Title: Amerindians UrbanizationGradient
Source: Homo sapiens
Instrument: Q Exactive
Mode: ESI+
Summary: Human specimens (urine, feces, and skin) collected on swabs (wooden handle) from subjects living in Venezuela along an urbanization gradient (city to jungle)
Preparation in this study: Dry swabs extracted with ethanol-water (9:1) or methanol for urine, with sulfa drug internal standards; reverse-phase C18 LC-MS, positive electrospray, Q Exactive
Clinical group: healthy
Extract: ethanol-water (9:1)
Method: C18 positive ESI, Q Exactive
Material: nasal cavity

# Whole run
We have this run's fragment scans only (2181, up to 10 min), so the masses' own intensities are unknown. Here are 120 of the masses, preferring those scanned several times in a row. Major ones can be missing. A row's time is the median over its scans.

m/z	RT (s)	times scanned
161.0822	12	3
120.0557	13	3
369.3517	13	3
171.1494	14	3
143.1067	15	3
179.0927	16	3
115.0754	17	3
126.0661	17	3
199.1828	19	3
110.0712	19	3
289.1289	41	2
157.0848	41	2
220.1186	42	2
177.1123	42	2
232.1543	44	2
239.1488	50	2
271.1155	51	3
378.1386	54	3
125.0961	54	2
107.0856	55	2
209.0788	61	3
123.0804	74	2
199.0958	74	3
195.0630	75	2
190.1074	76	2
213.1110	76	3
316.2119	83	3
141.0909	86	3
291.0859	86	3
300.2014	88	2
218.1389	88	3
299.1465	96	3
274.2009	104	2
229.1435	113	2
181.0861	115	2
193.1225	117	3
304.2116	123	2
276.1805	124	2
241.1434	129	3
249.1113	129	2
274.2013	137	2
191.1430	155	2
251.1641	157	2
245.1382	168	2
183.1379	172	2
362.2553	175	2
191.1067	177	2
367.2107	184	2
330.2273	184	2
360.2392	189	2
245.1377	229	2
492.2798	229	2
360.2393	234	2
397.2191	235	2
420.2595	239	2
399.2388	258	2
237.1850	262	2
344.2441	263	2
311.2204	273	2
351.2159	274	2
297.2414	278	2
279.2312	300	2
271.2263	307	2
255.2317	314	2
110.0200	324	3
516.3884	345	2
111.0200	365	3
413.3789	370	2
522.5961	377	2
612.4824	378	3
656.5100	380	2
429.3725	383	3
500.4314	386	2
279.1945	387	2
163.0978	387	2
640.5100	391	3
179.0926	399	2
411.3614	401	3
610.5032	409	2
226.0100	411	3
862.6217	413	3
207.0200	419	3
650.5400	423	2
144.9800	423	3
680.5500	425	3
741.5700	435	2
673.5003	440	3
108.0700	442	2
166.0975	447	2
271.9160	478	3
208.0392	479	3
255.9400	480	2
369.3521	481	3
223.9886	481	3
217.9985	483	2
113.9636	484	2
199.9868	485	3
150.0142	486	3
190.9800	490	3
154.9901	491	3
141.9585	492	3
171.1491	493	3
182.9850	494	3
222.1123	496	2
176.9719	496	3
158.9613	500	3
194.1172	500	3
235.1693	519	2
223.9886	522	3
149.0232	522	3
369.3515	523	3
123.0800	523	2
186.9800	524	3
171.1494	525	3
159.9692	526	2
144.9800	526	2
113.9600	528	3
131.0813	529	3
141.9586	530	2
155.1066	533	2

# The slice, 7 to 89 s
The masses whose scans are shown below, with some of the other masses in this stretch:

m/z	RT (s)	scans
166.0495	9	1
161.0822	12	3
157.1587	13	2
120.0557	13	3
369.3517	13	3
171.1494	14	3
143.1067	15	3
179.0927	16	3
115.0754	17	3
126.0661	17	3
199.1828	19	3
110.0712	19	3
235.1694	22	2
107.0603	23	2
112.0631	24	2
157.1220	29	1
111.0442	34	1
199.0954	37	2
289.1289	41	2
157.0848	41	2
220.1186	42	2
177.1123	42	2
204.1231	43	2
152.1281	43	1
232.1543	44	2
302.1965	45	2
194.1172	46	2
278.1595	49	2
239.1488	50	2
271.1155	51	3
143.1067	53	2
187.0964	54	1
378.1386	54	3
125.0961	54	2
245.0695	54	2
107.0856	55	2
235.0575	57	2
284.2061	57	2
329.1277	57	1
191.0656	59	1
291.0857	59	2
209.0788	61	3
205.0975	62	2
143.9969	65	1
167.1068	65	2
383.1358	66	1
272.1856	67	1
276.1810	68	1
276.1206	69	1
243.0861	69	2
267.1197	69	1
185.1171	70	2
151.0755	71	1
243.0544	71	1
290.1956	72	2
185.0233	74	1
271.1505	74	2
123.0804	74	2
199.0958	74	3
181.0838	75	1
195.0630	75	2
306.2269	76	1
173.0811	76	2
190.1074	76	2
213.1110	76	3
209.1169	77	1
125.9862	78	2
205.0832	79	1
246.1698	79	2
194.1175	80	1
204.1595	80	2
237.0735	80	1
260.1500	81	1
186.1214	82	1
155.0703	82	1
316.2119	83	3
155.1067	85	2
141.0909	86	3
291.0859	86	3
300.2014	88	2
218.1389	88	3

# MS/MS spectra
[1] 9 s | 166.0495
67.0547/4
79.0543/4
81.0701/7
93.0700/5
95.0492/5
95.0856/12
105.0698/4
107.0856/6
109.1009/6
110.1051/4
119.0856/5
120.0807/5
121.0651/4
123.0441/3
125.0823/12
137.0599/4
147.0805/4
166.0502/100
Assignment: Tentative composition C8H8NO3+.

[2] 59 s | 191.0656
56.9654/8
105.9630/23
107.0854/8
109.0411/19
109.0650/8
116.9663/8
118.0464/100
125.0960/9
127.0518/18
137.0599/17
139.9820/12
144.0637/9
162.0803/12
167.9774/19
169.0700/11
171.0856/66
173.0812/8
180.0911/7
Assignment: Unassigned.

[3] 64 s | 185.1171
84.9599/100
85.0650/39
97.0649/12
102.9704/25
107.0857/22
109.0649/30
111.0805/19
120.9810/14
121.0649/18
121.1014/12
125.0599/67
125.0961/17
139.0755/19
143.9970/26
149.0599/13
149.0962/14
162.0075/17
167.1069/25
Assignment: C10H17O3+; most likely C10H16O3 as [M+H]+. No structure assigned.
Peak assignments:
85.0650 C5H9O+
97.0649 C6H9O+ (C4H8O2 lost)
107.0857 C8H11+ (C2H6O3 lost)
109.0649 C7H9O+ (C3H8O2 lost)
111.0805 C7H11O+ (C3H6O2 lost)
121.0649 C8H9O+
125.0599 C7H9O2+ (C3H8O lost)
139.0755 C8H11O2+ (C2H6O lost)
149.0962 C10H13O+ (2 H2O lost)
167.1069 C10H15O2+ (H2O lost)

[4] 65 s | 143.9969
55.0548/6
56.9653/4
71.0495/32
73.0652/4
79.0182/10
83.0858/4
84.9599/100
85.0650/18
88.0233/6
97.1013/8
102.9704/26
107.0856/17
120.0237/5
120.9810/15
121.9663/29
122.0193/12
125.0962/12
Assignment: Low-mass fragments fit 79.0182 C5H3O+.

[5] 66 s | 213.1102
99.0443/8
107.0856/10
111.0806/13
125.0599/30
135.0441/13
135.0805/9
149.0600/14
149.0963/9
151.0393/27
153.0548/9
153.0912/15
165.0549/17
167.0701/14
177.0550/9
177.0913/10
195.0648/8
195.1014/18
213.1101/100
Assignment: No annotation.

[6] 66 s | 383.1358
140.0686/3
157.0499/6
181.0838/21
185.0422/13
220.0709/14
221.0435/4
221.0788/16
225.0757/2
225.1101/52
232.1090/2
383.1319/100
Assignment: Ranked ion formulas (unconfirmed): C19H19N4O5+, score 0.12.

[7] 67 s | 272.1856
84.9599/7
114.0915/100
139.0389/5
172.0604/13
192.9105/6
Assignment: Tentative composition C14H26NO4+. This ion alone may not settle the call.
Peak assignments:
114.0915 C6H12NO+
139.0389 C7H7O3+
172.0604 C7H10NO4+

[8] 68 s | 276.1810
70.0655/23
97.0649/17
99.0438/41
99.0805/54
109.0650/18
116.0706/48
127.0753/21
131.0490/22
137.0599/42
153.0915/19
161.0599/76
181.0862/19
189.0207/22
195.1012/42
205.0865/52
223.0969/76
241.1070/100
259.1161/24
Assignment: The ion is C13H26NO5+. This scan alone may not settle the call.
Peak assignments:
70.0655 C4H8N+
97.0649 C6H9O+
99.0438 C5H7O2+
99.0805 C6H11O+
109.0650 C7H9O+
116.0706 C5H10NO2+
127.0753 C7H11O2+
131.0490 C9H7O+
137.0599 C8H9O2+
181.0862 C10H13O3+
195.1012 C11H15O3+

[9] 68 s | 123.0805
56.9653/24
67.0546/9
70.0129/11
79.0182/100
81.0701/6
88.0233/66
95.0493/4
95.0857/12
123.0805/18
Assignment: C8H11O+; most likely C8H10O as [M+H]+. No structure assigned.
Peak assignments:
67.0546 C5H7+ (C3H4O lost)
79.0182 C5H3O+ (C3H8 lost)
81.0701 C6H9+ (C2H2O lost)
95.0493 C6H7O+ (C2H4 lost)
95.0857 C7H11+ (CO lost)

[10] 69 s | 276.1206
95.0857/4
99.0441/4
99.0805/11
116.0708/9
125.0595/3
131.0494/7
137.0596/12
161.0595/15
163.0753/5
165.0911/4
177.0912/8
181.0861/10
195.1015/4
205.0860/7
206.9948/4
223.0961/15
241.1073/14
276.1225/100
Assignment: Tentative composition C13H19NNaO4+.
Peak assignments:
95.0857 C7H11+
99.0441 C5H7O2+
99.0805 C6H11O+
116.0708 C5H10NO2+
125.0595 C7H9O2+
131.0494 C9H7O+
137.0596 C8H9O2+
161.0595 C10H9O2+
163.0753 C10H11O2+
165.0911 C10H13O2+
177.0912 C11H13O2+ (C2H6NNaO2 lost)
181.0861 C10H13O3+ (C3H6NNaO lost)
195.1015 C11H15O3+ (C2H4NNaO lost)
205.0860 C12H13O3+
223.0961 C12H15O4+ (CH4NNa lost)
276.1225 C13H19NNaO4+ precursor

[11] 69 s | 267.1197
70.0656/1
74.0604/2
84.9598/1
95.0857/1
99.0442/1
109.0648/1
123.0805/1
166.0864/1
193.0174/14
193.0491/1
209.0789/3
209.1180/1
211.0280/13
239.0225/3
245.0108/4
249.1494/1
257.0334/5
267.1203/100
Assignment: The ion is C12H20NaO5+. This ion alone may not settle the call.

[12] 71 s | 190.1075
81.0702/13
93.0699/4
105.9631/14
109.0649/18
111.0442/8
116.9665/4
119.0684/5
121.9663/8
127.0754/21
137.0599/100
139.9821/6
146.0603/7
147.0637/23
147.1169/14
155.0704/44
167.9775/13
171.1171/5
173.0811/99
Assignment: C8H16NO4+; most likely C8H12O4 as [M+NH4]+. No structure assigned.
Peak assignments:
81.0702 C6H9+
93.0699 C7H9+
109.0649 C7H9O+
111.0442 C6H7O2+
127.0754 C7H11O2+ (CH5NO2 lost)
137.0599 C8H9O2+ (2 H2O + NH3 lost)
155.0704 C8H11O3+ (H2O + NH3 lost)
173.0811 C8H13O4+ (NH3 lost)

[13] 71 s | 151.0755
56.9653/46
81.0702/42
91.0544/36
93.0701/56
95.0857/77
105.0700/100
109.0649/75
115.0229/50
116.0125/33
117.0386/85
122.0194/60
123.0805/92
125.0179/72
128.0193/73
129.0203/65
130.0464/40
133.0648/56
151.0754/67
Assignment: The ion is C9H11O2+.

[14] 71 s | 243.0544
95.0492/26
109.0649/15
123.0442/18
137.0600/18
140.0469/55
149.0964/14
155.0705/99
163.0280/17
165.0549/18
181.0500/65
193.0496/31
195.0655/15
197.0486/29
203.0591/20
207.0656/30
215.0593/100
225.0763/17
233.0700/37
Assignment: Neutral losses: CO to 215.0593, CH2O2 to 197.0486. Ranked ion formulas (unconfirmed): C10H12ClN2O3+, score 0.14.

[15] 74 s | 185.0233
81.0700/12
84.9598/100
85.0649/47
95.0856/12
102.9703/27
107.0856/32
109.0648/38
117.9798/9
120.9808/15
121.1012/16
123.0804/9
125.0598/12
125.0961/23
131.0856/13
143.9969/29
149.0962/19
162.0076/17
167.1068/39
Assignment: Likely calcium adduct ion: CaC6H8N3Na+. This scan alone may not settle the call.

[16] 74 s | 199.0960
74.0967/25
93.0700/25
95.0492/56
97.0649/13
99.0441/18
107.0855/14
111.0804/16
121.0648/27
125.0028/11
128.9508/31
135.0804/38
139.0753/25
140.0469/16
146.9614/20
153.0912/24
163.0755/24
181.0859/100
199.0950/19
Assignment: C10H15O4+; most likely C10H14O4 as [M+H]+. No structure assigned.
Peak assignments:
93.0700 C7H9+
95.0492 C6H7O+
97.0649 C6H9O+
99.0441 C5H7O2+
107.0855 C8H11+ (C2H4O4 lost)
111.0804 C7H11O+ (C3H4O3 lost)
121.0648 C8H9O+ (C2H6O3 lost)
139.0753 C8H11O2+ (C2H4O2 lost)
140.0469 C7H8O3+•
153.0912 C9H13O2+ (CH2O2 lost)
163.0755 C10H11O2+ (2 H2O lost)
181.0859 C10H13O3+ (H2O lost)
199.0950 C10H15O4+ precursor

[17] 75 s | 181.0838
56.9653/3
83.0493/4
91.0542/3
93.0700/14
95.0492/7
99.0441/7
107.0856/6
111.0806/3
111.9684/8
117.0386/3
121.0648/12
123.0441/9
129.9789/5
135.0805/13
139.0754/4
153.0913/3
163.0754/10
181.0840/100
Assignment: Appears at about the same time as scan 16, and together they fit one molecule, C10H14O4, as [M+H]+ there and [M+H-H2O]+ here. From this scan alone: Tentative composition C8H14NaO3+. The call may need more than this one scan.
Peak assignments:
83.0493 C5H7O+ (C3H7NaO2 lost)
91.0542 C7H7+
93.0700 C7H9+
95.0492 C6H7O+
99.0441 C5H7O2+ (C3H7NaO lost)
107.0856 C8H11+
111.0806 C7H11O+ (CH3NaO2 lost)
121.0648 C8H9O+
139.0754 C8H11O2+
181.0840 C8H14NaO3+ precursor

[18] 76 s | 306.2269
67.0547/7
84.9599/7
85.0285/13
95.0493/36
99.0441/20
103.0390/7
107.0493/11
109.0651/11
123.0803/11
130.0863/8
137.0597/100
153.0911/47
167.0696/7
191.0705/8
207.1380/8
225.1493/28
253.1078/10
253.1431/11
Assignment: Tentative composition C15H32NO5+. This scan alone may not settle the call.
Peak assignments:
67.0547 C5H7+
85.0285 C4H5O2+
95.0493 C6H7O+
99.0441 C5H7O2+
103.0390 C4H7O3+
107.0493 C7H7O+
109.0651 C7H9O+
137.0597 C8H9O2+
153.0911 C9H13O2+
167.0696 C9H11O3+
207.1380 C13H19O2+
225.1493 C13H21O3+

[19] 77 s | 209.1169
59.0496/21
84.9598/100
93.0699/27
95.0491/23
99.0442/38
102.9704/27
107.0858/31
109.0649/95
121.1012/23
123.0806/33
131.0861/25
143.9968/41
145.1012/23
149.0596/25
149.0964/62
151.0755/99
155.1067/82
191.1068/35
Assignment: The ion is C12H17O3+.
Peak assignments:
59.0496 C3H7O+
93.0699 C7H9+
95.0491 C6H7O+
99.0442 C5H7O2+
107.0858 C8H11+
109.0649 C7H9O+
131.0861 C10H11+ (C2H6O3 lost)
145.1012 C11H13+ (CH2O2 + H2O lost)
149.0596 C9H9O2+ (C3H8O lost)
149.0964 C10H13O+ (C2H4O2 lost)
151.0755 C9H11O2+ (C3H6O lost)
155.1067 C9H15O2+ (C3H2O lost)
191.1068 C12H15O2+ (H2O lost)

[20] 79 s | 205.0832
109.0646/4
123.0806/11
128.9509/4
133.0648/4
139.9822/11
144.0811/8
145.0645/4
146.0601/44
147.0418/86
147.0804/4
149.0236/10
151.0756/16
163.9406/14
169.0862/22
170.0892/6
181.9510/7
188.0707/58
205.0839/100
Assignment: Tentative composition C10H14NaO3+.

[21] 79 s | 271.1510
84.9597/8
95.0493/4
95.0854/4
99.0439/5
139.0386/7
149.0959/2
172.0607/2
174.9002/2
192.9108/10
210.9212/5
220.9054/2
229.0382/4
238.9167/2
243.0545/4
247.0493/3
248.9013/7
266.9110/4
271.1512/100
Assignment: Low-mass fragments fit 95.0854 C7H11+.

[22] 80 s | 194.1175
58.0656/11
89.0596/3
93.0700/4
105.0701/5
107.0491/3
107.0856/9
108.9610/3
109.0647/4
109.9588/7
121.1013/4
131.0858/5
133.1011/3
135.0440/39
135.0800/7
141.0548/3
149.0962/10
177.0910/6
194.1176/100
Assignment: C11H16NO2+; most likely C11H15NO2 as [M+H]+. No structure assigned.
Peak assignments:
58.0656 C3H8N+
93.0700 C7H9+
105.0701 C8H9+ (C3H7NO2 lost)
107.0491 C7H7O+ (C4H9NO lost)
107.0856 C8H11+ (C3H5NO2 lost)
109.0647 C7H9O+ (C4H7NO lost)
131.0858 C10H11+ (CH5NO2 lost)
135.0440 C8H7O2+ (C3H9N lost)
149.0962 C10H13O+ (CH3NO lost)
177.0910 C11H13O2+ (NH3 lost)
194.1176 C11H16NO2+ precursor

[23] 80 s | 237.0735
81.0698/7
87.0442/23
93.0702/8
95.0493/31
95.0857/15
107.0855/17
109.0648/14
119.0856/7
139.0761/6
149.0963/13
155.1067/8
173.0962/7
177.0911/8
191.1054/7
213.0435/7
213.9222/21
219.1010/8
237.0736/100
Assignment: C10H14NaO5+; most likely C10H14O5 as [M+Na]+. No structure assigned.
Peak assignments:
81.0698 C6H9+
87.0442 C4H7O2+
93.0702 C7H9+
95.0493 C6H7O+
95.0857 C7H11+
107.0855 C8H11+
109.0648 C7H9O+
119.0856 C9H11+
139.0761 C8H11O2+ (C2H3NaO3 lost)
237.0736 C10H14NaO5+ precursor

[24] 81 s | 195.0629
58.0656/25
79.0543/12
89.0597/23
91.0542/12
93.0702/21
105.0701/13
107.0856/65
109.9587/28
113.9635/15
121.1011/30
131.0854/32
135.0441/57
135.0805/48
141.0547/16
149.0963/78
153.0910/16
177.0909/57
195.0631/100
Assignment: Appears at about the same time as scan 12, and the two masses fit one molecule, C8H12O4, as [M+NH4]+ there and [M+Na]+ here. That would make the ion C8H12NaO4+.

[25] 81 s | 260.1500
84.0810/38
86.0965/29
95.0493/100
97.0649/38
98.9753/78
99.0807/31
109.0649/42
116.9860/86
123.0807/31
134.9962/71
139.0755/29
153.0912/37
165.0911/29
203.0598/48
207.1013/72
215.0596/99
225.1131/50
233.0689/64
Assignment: C12H22NO5+; most likely C12H21NO5 as [M+H]+. No structure assigned. This scan alone may not settle the call.
Peak assignments:
84.0810 C5H10N+
86.0965 C5H12N+
95.0493 C6H7O+
97.0649 C6H9O+
99.0807 C6H11O+
109.0649 C7H9O+
139.0755 C8H11O2+
153.0912 C9H13O2+
165.0911 C10H13O2+
207.1013 C12H15O3+ (2 H2O + NH3 lost)
225.1131 C12H17O4+ (H2O + NH3 lost)

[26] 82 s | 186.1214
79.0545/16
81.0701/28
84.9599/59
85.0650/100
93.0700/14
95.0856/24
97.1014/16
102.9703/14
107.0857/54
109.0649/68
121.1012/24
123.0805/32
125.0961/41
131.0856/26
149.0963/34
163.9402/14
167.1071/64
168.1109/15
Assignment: No annotation.

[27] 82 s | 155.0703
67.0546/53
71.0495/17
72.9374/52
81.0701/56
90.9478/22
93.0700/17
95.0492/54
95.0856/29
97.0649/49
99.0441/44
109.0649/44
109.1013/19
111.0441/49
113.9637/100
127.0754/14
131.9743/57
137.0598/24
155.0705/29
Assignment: The ion is C8H11O3+.
Peak assignments:
67.0546 C5H7+ (C3H4O3 lost)
71.0495 C4H7O+ (C4H4O2 lost)
81.0701 C6H9+ (C2H2O3 lost)
93.0700 C7H9+ (CH2O3 lost)
95.0492 C6H7O+ (C2H4O2 lost)
97.0649 C6H9O+ (C2H2O2 lost)
99.0441 C5H7O2+ (C3H4O lost)
109.0649 C7H9O+ (CH2O2 lost)
111.0441 C6H7O2+ (C2H4O lost)
127.0754 C7H11O2+ (CO lost)
137.0598 C8H9O2+ (H2O lost)
155.0705 C8H11O3+ precursor

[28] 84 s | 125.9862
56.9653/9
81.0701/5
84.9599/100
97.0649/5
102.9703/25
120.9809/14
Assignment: Likely calcium adduct ion: CaC3H4NO2+.

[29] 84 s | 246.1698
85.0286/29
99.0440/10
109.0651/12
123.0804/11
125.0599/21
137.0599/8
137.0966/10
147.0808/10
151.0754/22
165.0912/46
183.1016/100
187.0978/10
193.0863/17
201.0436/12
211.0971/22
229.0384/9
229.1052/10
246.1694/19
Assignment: Tentative composition C12H24NO4+.
Peak assignments:
85.0286 C4H5O2+
99.0440 C5H7O2+
109.0651 C7H9O+
125.0599 C7H9O2+
137.0966 C9H13O+
147.0808 C10H11O+
151.0754 C9H11O2+
165.0912 C10H13O2+
183.1016 C10H15O3+
187.0978 C9H15O4+ (C3H9N lost)
246.1694 C12H24NO4+ precursor

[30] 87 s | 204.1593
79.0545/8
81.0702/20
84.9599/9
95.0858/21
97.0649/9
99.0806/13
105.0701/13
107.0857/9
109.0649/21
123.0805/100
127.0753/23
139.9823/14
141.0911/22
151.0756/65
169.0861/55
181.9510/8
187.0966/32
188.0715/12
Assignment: C10H22NO3+; most likely C10H18O3 as [M+NH4]+. No structure assigned.
Peak assignments:
79.0545 C6H7+
81.0702 C6H9+
95.0858 C7H11+
97.0649 C6H9O+
99.0806 C6H11O+
105.0701 C8H9+
107.0857 C8H11+
109.0649 C7H9O+
127.0753 C7H11O2+
141.0911 C8H13O2+

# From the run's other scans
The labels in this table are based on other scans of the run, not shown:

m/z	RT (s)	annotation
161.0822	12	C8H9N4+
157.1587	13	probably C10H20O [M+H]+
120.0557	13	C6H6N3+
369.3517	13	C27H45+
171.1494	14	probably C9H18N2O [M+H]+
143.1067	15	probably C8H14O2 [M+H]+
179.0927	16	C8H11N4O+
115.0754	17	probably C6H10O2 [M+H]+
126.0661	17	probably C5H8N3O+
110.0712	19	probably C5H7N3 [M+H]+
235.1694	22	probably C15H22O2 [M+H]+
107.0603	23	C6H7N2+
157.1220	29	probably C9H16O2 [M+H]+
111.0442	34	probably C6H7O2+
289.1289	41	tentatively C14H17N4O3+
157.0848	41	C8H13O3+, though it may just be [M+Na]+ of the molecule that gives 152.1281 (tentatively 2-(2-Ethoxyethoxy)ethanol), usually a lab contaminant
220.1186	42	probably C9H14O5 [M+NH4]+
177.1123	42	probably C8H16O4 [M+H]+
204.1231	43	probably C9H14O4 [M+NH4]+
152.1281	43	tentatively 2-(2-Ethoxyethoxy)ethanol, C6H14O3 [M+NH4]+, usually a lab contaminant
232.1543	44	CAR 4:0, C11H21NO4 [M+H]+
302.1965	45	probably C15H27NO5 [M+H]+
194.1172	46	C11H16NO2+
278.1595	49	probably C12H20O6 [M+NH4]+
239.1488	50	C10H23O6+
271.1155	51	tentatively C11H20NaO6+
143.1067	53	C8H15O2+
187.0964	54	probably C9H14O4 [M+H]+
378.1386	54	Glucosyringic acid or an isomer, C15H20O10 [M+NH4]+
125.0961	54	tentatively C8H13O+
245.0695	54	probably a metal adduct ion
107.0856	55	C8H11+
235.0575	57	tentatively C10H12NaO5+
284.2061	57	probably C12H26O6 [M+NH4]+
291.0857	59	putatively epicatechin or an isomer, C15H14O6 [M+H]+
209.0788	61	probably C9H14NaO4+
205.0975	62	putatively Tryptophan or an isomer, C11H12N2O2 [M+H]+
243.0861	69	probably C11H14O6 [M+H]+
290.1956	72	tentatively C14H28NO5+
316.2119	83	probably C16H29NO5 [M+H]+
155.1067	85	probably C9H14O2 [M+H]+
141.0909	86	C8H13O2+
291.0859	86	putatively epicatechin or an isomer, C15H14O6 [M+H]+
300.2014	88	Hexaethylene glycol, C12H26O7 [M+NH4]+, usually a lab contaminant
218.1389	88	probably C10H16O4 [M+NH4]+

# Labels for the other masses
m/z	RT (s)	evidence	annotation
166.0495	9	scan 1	tentatively C8H8NO3+
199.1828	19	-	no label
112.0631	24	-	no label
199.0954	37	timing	probably [M+Na]+ of the molecule that gives 177.1123 (C8H16O4)
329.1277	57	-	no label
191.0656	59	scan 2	no label
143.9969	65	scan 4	no label
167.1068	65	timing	probably [M+H-H2O]+ of the molecule that gives 185.1171 (C10H16O3)
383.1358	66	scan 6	no label
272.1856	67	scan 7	tentatively C14H26NO4+
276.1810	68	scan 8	probably C13H26NO5+
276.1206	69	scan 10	tentatively C13H19NNaO4+
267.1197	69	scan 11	probably C12H20NaO5+
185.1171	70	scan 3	probably C10H16O3 [M+H]+
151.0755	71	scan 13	probably C9H11O2+
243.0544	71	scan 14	no label
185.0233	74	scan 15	probably a calcium adduct ion
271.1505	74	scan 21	no label
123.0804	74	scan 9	probably C8H10O [M+H]+
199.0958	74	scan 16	probably C10H14O4 [M+H]+
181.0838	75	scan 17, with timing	tentatively C8H14NaO3+, though it may just be [M+H-H2O]+ of the molecule that gives 199.0958 (C10H14O4)
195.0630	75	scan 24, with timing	probably [M+Na]+ of the molecule that gives 190.1074 (C8H12O4)
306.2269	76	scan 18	tentatively C15H32NO5+
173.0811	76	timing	probably [M+H]+ of the molecule that gives 190.1074 (C8H12O4)
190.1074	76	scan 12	probably C8H12O4 [M+NH4]+
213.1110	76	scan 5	no label
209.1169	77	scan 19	C12H17O3+
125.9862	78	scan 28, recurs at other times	probably a calcium adduct ion (perhaps background, or a peak's tail)
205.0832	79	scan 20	tentatively C10H14NaO3+
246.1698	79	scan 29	tentatively C12H24NO4+
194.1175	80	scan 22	probably C11H15NO2 [M+H]+
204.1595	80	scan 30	probably C10H18O3 [M+NH4]+
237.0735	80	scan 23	probably C10H14O5 [M+Na]+
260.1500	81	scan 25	probably C12H21NO5 [M+H]+
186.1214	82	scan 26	no label
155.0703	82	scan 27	C8H11O3+

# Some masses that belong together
- At 42 s, 2 masses probably come from one molecule, C8H16O4: 177.1123 [M+H]+ and 199.0954 [M+Na]+.
- At 70 s, 2 masses probably come from one molecule, C10H16O3: 185.1171 [M+H]+ and 167.1068 [M+H-H2O]+.
- At 76 s, 3 masses probably come from one molecule, C8H12O4: 190.1074 [M+NH4]+, 173.0811 [M+H]+ and 195.0630 [M+Na]+.